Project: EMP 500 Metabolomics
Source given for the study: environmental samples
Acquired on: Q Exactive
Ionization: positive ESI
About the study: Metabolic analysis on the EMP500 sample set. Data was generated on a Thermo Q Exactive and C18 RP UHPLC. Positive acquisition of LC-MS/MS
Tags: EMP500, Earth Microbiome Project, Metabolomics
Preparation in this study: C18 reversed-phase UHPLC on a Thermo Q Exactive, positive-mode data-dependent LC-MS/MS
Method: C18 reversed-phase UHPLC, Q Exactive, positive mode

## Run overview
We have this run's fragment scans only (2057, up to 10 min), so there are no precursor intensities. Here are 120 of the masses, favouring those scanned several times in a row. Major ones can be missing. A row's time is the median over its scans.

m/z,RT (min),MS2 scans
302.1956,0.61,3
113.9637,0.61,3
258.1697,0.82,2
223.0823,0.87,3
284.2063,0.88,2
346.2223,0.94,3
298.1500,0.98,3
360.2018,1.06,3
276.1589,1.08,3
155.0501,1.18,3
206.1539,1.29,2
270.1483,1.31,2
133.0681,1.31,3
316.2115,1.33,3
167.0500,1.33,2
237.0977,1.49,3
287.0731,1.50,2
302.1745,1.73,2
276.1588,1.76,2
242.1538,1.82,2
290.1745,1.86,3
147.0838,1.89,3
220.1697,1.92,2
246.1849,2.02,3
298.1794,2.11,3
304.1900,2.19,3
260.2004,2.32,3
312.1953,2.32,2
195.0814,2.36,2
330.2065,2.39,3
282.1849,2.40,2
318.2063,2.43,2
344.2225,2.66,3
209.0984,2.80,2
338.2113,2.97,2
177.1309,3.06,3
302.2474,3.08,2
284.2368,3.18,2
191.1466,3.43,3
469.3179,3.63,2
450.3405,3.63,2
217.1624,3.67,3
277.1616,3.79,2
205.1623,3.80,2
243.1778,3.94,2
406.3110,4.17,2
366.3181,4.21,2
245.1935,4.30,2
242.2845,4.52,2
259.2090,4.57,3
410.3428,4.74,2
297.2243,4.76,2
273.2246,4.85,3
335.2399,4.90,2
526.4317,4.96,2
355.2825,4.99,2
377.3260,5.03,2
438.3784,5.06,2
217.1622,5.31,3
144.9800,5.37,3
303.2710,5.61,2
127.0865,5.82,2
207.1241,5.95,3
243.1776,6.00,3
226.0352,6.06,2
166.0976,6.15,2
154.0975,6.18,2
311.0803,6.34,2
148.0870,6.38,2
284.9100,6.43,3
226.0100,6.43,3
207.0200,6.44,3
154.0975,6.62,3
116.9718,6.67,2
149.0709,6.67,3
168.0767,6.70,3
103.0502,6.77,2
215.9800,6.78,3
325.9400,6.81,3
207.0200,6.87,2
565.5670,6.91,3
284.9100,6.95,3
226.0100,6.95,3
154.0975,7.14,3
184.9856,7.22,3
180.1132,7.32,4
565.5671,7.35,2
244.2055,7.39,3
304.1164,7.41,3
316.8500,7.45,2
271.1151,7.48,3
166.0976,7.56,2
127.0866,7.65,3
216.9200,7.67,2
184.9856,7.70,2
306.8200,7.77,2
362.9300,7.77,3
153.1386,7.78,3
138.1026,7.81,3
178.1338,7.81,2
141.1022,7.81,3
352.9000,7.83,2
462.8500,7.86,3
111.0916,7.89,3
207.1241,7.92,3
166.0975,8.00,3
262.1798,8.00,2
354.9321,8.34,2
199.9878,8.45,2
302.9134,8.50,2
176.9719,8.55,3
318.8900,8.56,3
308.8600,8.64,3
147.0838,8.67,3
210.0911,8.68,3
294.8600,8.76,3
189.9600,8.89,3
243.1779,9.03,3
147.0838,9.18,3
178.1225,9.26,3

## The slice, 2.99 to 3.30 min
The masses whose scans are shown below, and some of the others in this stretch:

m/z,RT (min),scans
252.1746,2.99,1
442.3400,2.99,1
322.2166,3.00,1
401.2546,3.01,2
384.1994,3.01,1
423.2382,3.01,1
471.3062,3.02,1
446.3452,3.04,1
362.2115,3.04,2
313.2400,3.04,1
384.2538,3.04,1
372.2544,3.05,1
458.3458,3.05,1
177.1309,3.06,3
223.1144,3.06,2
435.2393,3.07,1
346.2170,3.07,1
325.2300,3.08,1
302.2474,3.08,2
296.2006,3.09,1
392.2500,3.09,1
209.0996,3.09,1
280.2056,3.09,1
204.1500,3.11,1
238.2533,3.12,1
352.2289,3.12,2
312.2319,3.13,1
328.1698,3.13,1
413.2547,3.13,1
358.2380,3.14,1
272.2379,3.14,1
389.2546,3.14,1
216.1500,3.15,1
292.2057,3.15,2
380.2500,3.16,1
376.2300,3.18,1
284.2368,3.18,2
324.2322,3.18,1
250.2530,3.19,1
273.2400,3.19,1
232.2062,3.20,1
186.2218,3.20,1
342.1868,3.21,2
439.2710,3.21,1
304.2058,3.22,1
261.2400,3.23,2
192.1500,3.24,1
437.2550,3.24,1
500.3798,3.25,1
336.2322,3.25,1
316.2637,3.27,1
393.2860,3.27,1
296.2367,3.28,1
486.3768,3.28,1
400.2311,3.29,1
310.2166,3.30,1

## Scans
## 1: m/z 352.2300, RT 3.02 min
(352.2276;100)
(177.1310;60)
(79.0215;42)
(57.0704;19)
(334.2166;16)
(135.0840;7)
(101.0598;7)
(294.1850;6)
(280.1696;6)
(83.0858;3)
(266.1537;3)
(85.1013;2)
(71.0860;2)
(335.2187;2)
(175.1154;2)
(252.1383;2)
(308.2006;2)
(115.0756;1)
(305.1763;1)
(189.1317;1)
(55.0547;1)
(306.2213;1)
Small ions: 83.0858 C6H11+, 57.0704 C4H9+. Tentative formulas, best first: C20H34NO2S+, score 0.26. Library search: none.

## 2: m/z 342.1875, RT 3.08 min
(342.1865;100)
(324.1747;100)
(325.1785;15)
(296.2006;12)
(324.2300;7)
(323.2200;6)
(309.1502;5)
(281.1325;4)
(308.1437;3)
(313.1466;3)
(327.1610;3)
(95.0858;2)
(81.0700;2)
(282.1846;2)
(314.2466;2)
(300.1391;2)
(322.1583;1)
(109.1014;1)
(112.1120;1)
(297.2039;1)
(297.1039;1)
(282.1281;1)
Tentative formulas, best first: C24H24NO+, score 0.62. If right, neutral C24H23NO, [M+H]+. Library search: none.

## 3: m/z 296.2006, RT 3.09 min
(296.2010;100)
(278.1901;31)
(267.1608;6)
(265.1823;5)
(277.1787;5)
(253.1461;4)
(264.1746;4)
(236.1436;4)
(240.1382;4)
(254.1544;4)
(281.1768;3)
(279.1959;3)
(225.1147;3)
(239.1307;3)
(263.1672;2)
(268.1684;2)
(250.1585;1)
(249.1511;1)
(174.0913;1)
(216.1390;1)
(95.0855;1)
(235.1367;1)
The ion is C20H26NO+.
Peak assignments:
- 236.1436: C17H18N+ (loss of C3H8O)
- 240.1382: C16H18NO+ (loss of C4H8)
- 250.1585: C18H20N+ (loss of C2H6O)
- 253.1461: C17H19NO+•
- 254.1544: C17H20NO+ (loss of C3H6)
- 264.1746: C19H22N+ (loss of CH4O)
- 265.1823: C19H23N+•
- 267.1608: C18H21NO+•
- 268.1684: C18H22NO+ (loss of C2H4)
- 278.1901: C20H24N+ (loss of H2O)
- 281.1768: C19H23NO+•
- 296.2010: C20H26NO+ (precursor)

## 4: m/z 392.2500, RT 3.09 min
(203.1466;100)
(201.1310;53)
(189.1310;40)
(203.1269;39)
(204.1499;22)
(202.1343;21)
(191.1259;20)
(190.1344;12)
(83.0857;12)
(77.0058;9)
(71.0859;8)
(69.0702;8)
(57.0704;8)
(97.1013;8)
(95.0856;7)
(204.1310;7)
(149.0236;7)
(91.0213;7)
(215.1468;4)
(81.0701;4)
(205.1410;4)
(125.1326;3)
Small ions: 97.1013 C7H13+, 95.0856 C7H11+, 83.0857 C6H11+, 71.0859 C5H11+, 69.0702 C5H9+, 57.0704 C4H9+. Formula: undetermined. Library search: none.

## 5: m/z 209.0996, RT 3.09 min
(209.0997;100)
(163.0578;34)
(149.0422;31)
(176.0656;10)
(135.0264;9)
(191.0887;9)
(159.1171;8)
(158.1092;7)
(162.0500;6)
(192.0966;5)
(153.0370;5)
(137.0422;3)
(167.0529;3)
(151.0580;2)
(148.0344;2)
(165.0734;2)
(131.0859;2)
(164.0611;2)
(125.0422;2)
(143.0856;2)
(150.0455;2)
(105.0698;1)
The ion is C12H17OS+.
Peak assignments:
- 105.0698: C8H9+
- 125.0422: C7H9S+ (loss of C5H8O)
- 131.0859: C10H11+ (loss of C2H6OS)
- 135.0264: C8H7S+ (loss of C4H10O)
- 137.0422: C8H9S+ (loss of C4H8O)
- 143.0856: C11H11+
- 149.0422: C9H9S+ (loss of C3H8O)
- 151.0580: C9H11S+ (loss of C3H6O)
- 153.0370: C8H9OS+ (loss of C4H8)
- 158.1092: C12H14+•
- 159.1171: C12H15+ (loss of H2OS)
- 162.0500: C10H10S+•
- 163.0578: C10H11S+ (loss of C2H6O)
- 165.0734: C10H13S+ (loss of C2H4O)
- 167.0529: C9H11OS+ (loss of C3H6)
- 176.0656: C11H12S+•
- 191.0887: C12H15S+ (loss of H2O)
- 192.0966: C12H16S+•
- 209.0997: C12H17OS+ (precursor)

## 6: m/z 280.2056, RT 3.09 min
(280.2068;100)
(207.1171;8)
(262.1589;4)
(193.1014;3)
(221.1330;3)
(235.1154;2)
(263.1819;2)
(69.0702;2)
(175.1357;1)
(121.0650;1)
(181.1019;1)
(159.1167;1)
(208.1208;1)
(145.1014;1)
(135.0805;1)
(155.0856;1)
Best ion formula, uncertain: C20H26N+.
Peak assignments:
- 69.0702: C5H9+
- 145.1014: C11H13+
- 155.0856: C12H11+
- 159.1167: C12H15+
- 175.1357: C12H17N+•
- 181.1019: C14H13+ (loss of C6H13N)
- 193.1014: C15H13+ (loss of C5H13N)
- 207.1171: C16H15+ (loss of C4H11N)
- 221.1330: C17H17+ (loss of C3H9N)
- 280.2068: C20H26N+ (precursor)

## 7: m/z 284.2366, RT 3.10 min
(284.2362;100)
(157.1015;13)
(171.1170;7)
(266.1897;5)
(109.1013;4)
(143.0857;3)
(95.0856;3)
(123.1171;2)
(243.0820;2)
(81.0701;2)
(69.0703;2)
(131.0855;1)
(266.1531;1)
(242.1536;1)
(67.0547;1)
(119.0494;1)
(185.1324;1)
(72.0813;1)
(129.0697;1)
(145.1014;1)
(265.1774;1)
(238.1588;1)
The ion is C20H30N+.
Peak assignments:
- 67.0547: C5H7+
- 69.0703: C5H9+
- 72.0813: C4H10N+
- 81.0701: C6H9+
- 95.0856: C7H11+
- 109.1013: C8H13+
- 123.1171: C9H15+
- 129.0697: C10H9+
- 131.0855: C10H11+
- 143.0857: C11H11+
- 145.1014: C11H13+
- 157.1015: C12H13+
- 171.1170: C13H15+
- 185.1324: C14H17+ (loss of C6H13N)
- 284.2362: C20H30N+ (precursor)

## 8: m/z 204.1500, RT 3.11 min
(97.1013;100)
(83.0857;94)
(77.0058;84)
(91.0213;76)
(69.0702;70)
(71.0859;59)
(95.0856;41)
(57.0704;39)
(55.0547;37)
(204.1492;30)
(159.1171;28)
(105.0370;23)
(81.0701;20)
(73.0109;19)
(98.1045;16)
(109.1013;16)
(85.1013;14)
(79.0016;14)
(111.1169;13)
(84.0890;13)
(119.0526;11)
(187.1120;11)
Ion C11H23OS+, likely [M+H]+ of C11H22OS; structure open. What was isolated is the M+1 isotope of that ion.

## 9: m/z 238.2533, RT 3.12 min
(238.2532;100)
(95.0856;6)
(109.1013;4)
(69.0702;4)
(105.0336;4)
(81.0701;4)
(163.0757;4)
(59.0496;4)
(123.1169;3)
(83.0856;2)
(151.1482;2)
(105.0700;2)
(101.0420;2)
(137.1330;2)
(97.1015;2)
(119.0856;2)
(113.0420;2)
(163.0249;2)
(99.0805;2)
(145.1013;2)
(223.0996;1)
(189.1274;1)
Best ion formula, uncertain: C16H32N+.

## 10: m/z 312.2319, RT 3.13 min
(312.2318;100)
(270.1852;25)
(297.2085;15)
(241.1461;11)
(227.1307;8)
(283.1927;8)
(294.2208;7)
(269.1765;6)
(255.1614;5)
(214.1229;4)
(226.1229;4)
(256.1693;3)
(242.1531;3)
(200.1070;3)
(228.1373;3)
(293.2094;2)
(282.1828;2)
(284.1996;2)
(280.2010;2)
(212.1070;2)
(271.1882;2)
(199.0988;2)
Ion C21H30NO+, likely [M+H]+ of C21H29NO; structure open.
Peak assignments:
- 200.1070: C13H14NO+
- 212.1070: C14H14NO+
- 214.1229: C14H16NO+ (loss of C7H14)
- 226.1229: C15H16NO+ (loss of C6H14)
- 227.1307: C15H17NO+•
- 228.1373: C15H18NO+ (loss of C6H12)
- 241.1461: C16H19NO+•
- 242.1531: C16H20NO+ (loss of C5H10)
- 255.1614: C17H21NO+•
- 256.1693: C17H22NO+ (loss of C4H8)
- 269.1765: C18H23NO+•
- 270.1852: C18H24NO+ (loss of C3H6)
- 283.1927: C19H25NO+•
- 284.1996: C19H26NO+ (loss of C2H4)
- 294.2208: C21H28N+ (loss of H2O)
- 297.2085: C20H27NO+•
- 312.2318: C21H30NO+ (precursor)

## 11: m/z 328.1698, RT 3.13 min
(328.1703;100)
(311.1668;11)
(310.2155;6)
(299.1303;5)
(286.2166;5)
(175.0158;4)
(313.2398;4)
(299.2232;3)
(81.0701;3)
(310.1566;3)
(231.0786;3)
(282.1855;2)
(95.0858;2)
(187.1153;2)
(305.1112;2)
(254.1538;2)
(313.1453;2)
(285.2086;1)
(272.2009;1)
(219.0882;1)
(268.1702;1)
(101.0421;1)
Small ions: 95.0858 C7H11+, 81.0701 C6H9+. Formula: undetermined. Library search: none.

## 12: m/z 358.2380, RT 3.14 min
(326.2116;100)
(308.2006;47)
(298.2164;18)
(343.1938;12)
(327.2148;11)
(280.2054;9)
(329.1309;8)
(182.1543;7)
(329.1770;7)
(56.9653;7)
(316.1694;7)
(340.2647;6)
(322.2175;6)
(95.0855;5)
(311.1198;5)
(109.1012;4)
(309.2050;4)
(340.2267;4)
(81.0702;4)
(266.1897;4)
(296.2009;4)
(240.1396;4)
Ion C22H32NO3+, likely [M+H]+ of C22H31NO3; structure open.
Peak assignments:
- 81.0702: C6H9+
- 95.0855: C7H11+
- 109.1012: C8H13+
- 182.1543: C11H20NO+
- 266.1897: C19H24N+ (loss of C3H8O3)
- 280.2054: C20H26N+ (loss of C2H6O3)
- 298.2164: C20H28NO+ (loss of C2H4O2)
- 308.2006: C21H26NO+
- 322.2175: C22H28NO+ (loss of 2 H2O)
- 326.2116: C21H28NO2+ (loss of CH4O)
- 340.2267: C22H30NO2+ (loss of H2O)

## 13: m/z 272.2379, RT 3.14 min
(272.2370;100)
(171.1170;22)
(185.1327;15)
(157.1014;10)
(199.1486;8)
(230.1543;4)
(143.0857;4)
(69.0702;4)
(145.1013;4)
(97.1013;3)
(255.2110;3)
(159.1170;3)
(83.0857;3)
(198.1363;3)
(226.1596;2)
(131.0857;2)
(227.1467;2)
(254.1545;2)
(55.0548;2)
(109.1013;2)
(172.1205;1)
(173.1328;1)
Best ion formula, uncertain: C19H30N+.
Peak assignments:
- 55.0548: C4H7+
- 69.0702: C5H9+
- 83.0857: C6H11+
- 97.1013: C7H13+
- 109.1013: C8H13+
- 131.0857: C10H11+
- 143.0857: C11H11+
- 145.1013: C11H13+
- 157.1014: C12H13+
- 159.1170: C12H15+
- 171.1170: C13H15+
- 173.1328: C13H17+ (loss of C6H13N)
- 185.1327: C14H17+ (loss of C5H13N)
- 199.1486: C15H19+ (loss of C4H11N)
- 255.2110: C19H27+ (loss of NH3)
- 272.2370: C19H30N+ (precursor)

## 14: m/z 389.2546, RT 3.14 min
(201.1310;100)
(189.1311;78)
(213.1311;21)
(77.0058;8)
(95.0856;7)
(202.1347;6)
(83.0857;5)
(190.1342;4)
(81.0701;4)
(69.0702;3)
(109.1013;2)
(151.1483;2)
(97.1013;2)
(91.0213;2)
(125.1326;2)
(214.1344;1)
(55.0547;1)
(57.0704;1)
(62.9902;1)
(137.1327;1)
Small ions: 95.0856 C7H11+, 83.0857 C6H11+. Tentative formulas, best first: C21H41O2S2+, score 0.22. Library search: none.

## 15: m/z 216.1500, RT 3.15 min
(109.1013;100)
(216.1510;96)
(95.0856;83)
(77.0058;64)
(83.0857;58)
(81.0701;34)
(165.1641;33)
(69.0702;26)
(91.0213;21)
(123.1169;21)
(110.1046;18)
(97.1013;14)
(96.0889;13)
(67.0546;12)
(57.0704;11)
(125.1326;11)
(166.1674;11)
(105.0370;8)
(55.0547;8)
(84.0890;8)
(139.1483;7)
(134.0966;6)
Ion C12H23OS+, likely [M+H]+ of C12H22OS; structure open. What was isolated is the M+1 isotope of that ion.

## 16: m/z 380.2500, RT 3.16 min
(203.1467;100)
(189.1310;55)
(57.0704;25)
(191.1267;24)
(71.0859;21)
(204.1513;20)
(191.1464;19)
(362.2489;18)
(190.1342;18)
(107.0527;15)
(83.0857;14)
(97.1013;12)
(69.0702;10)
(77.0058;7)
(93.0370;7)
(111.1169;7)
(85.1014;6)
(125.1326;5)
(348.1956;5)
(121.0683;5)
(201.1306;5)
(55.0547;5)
Small ions: 125.1326 C9H17+, 111.1169 C8H15+, 97.1013 C7H13+, 85.1014 C6H13+, 83.0857 C6H11+, 71.0859 C5H11+, 69.0702 C5H9+, 57.0704 C4H9+. Formula: undetermined. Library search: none.

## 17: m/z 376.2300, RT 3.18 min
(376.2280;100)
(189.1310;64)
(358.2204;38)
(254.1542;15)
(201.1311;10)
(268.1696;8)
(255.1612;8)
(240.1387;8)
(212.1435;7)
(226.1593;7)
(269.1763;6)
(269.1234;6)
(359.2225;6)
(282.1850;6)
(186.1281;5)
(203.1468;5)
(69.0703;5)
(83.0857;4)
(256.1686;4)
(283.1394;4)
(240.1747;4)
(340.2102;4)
Losses from the precursor: H2O to 358.2204. Tentative formulas, best first: C22H34NO2S+, score 0.85. If right, neutral C22H33NO2S, [M+H]+. Assuming C22H34NO2S+: peaks explained: 358.2204 C22H32NOS+, 340.2102 C22H30NS+, 282.1850 C19H24NO+, 268.1696 C18H22NO+, 256.1686 C17H22NO+, 254.1542 C17H20NO+, 240.1747 C17H22N+, 240.1387 C16H18NO+, 226.1593 C16H20N+, 212.1435 C15H18N+, 203.1468 C11H23OS+, 201.1311 C11H21OS+, 189.1310 C10H21OS+, 186.1281 C13H16N+, 83.0857 C6H11+, 69.0703 C5H9+. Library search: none.

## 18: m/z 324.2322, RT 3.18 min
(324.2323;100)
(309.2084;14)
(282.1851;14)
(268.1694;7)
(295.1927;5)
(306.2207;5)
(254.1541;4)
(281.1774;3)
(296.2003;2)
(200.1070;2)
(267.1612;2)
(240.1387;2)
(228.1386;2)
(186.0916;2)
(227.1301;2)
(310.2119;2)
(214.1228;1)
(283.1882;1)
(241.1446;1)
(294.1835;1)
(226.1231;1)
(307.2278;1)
The ion is C22H30NO+.
Peak assignments:
- 186.0916: C12H12NO+
- 200.1070: C13H14NO+
- 214.1228: C14H16NO+
- 226.1231: C15H16NO+ (loss of C7H14)
- 227.1301: C15H17NO+•
- 228.1386: C15H18NO+ (loss of C7H12)
- 240.1387: C16H18NO+ (loss of C6H12)
- 254.1541: C17H20NO+ (loss of C5H10)
- 267.1612: C18H21NO+•
- 268.1694: C18H22NO+ (loss of C4H8)
- 281.1774: C19H23NO+•
- 282.1851: C19H24NO+ (loss of C3H6)
- 295.1927: C20H25NO+•
- 296.2003: C20H26NO+ (loss of C2H4)
- 306.2207: C22H28N+ (loss of H2O)
- 309.2084: C21H27NO+•
- 324.2323: C22H30NO+ (precursor)

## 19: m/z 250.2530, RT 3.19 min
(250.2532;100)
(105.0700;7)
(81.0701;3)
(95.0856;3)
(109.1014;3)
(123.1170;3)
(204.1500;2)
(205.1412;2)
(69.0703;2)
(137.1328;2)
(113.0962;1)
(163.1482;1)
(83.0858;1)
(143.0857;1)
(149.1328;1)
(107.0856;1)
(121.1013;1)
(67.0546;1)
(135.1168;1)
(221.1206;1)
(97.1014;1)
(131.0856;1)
Best ion formula, uncertain: C17H32N+.
Peak assignments:
- 67.0546: C5H7+
- 69.0703: C5H9+
- 81.0701: C6H9+
- 83.0858: C6H11+
- 95.0856: C7H11+
- 97.1014: C7H13+
- 105.0700: C8H9+
- 107.0856: C8H11+
- 109.1014: C8H13+
- 121.1013: C9H13+
- 123.1170: C9H15+
- 135.1168: C10H15+
- 137.1328: C10H17+
- 149.1328: C11H17+
- 163.1482: C12H19+ (loss of C5H13N)
- 250.2532: C17H32N+ (precursor)

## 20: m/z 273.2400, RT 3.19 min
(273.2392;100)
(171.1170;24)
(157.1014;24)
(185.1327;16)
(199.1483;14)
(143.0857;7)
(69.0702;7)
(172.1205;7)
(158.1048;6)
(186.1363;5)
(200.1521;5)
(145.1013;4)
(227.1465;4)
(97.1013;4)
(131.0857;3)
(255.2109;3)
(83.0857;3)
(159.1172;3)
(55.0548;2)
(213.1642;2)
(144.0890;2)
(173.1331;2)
Best ion formula, uncertain: C19H30N+. What was isolated is the M+1 isotope of that ion.

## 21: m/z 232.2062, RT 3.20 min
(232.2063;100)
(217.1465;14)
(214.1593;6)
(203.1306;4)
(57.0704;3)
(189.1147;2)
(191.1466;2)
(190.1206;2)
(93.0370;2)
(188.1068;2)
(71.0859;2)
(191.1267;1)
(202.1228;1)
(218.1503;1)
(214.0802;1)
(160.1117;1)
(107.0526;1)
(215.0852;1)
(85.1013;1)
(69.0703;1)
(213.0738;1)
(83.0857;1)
Small ions: 160.1117 C11H14N+, 85.1013 C6H13+, 71.0859 C5H11+, 69.0703 C5H9+, 57.0704 C4H9+. Formula: undetermined. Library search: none.

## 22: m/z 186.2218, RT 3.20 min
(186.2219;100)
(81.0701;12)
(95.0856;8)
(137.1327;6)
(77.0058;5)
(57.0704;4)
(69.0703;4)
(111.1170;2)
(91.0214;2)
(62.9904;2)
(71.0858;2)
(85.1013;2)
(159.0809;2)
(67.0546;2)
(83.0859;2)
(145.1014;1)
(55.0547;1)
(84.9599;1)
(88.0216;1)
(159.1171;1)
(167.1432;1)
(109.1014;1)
The ion is C12H28N+.

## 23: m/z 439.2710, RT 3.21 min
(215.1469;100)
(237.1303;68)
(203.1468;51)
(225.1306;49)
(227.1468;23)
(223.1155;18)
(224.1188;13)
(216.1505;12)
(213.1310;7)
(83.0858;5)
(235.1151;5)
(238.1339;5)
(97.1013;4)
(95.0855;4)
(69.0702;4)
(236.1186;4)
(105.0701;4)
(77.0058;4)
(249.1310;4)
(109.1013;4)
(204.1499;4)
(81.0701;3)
Best ion formula, uncertain: C24H39O7+. This spectrum alone may not be enough to confirm it. Much of the strong signal is not assigned to this ion.

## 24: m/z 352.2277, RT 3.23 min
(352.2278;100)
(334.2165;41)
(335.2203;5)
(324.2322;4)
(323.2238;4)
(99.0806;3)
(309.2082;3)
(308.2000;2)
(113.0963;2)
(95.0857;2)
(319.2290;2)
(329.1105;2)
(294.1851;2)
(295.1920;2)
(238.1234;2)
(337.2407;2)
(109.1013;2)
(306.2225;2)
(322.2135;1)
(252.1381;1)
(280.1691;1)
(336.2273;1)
Ion C23H30NO2+, likely [M+H]+ of C23H29NO2; structure open.
Peak assignments:
- 95.0857: C7H11+
- 99.0806: C6H11O+
- 109.1013: C8H13+
- 113.0963: C7H13O+
- 238.1234: C16H16NO+
- 294.1851: C20H24NO+ (loss of C3H6O)
- 308.2000: C21H26NO+ (loss of C2H4O)
- 324.2322: C22H30NO+ (loss of CO)
- 334.2165: C23H28NO+ (loss of H2O)
- 352.2278: C23H30NO2+ (precursor)

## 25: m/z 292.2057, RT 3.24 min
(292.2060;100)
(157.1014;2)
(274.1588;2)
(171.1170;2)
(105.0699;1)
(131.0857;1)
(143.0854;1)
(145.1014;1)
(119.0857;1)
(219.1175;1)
The ion is C21H26N+.
Peak assignments:
- 105.0699: C8H9+
- 119.0857: C9H11+
- 131.0857: C10H11+
- 143.0854: C11H11+
- 145.1014: C11H13+
- 157.1014: C12H13+
- 171.1170: C13H15+
- 219.1175: C17H15+ (loss of C4H11N)
- 292.2060: C21H26N+ (precursor)

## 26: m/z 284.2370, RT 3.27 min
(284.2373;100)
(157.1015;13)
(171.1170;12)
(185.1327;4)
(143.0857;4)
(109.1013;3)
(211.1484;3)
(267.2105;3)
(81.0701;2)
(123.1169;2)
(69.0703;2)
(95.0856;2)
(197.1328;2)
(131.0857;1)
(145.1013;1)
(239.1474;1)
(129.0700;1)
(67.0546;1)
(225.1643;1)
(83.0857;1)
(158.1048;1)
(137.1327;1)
The ion is C20H30N+.
Peak assignments:
- 67.0546: C5H7+
- 69.0703: C5H9+
- 81.0701: C6H9+
- 83.0857: C6H11+
- 95.0856: C7H11+
- 109.1013: C8H13+
- 123.1169: C9H15+
- 129.0700: C10H9+
- 131.0857: C10H11+
- 137.1327: C10H17+
- 143.0857: C11H11+
- 145.1013: C11H13+
- 157.1015: C12H13+
- 171.1170: C13H15+
- 185.1327: C14H17+ (loss of C6H13N)
- 197.1328: C15H17+ (loss of C5H13N)
- 211.1484: C16H19+ (loss of C4H11N)
- 225.1643: C17H21+ (loss of C3H9N)
- 267.2105: C20H27+ (loss of NH3)
- 284.2373: C20H30N+ (precursor)

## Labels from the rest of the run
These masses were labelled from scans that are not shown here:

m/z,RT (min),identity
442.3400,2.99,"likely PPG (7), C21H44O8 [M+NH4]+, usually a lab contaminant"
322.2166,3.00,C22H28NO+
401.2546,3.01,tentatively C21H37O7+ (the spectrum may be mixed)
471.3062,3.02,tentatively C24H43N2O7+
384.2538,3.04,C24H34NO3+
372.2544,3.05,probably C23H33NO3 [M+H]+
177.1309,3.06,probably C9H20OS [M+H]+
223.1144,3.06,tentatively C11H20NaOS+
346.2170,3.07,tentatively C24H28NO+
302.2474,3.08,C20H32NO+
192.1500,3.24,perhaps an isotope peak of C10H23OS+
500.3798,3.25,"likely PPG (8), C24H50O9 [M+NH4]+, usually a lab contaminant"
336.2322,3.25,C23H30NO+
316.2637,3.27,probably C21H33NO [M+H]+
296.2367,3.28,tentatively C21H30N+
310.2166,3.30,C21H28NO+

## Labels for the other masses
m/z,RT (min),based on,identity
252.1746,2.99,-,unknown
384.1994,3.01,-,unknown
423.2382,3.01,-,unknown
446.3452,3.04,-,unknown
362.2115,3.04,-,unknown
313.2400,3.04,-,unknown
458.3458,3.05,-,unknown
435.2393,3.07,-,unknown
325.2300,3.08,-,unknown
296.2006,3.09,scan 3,C20H26NO+
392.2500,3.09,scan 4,unknown
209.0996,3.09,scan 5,C12H17OS+
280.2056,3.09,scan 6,tentatively C20H26N+
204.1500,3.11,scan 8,perhaps an isotope peak of C11H23OS+
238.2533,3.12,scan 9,tentatively C16H32N+
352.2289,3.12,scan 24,probably C23H29NO2 [M+H]+
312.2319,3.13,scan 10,probably C21H29NO [M+H]+
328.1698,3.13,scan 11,unknown
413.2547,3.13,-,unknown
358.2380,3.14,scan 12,probably C22H31NO3 [M+H]+
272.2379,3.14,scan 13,tentatively C19H30N+
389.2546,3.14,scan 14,unknown
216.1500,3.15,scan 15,perhaps an isotope peak of C12H23OS+
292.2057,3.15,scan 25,C21H26N+
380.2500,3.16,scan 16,unknown
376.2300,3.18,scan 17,unknown
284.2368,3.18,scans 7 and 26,C20H30N+
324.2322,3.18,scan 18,C22H30NO+
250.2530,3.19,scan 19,tentatively C17H32N+
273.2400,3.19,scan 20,perhaps an isotope peak of C19H30N+
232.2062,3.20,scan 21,unknown
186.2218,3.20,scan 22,probably C12H28N+
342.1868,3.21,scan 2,unknown
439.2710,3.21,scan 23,tentatively C24H39O7+ (the spectrum may be mixed)
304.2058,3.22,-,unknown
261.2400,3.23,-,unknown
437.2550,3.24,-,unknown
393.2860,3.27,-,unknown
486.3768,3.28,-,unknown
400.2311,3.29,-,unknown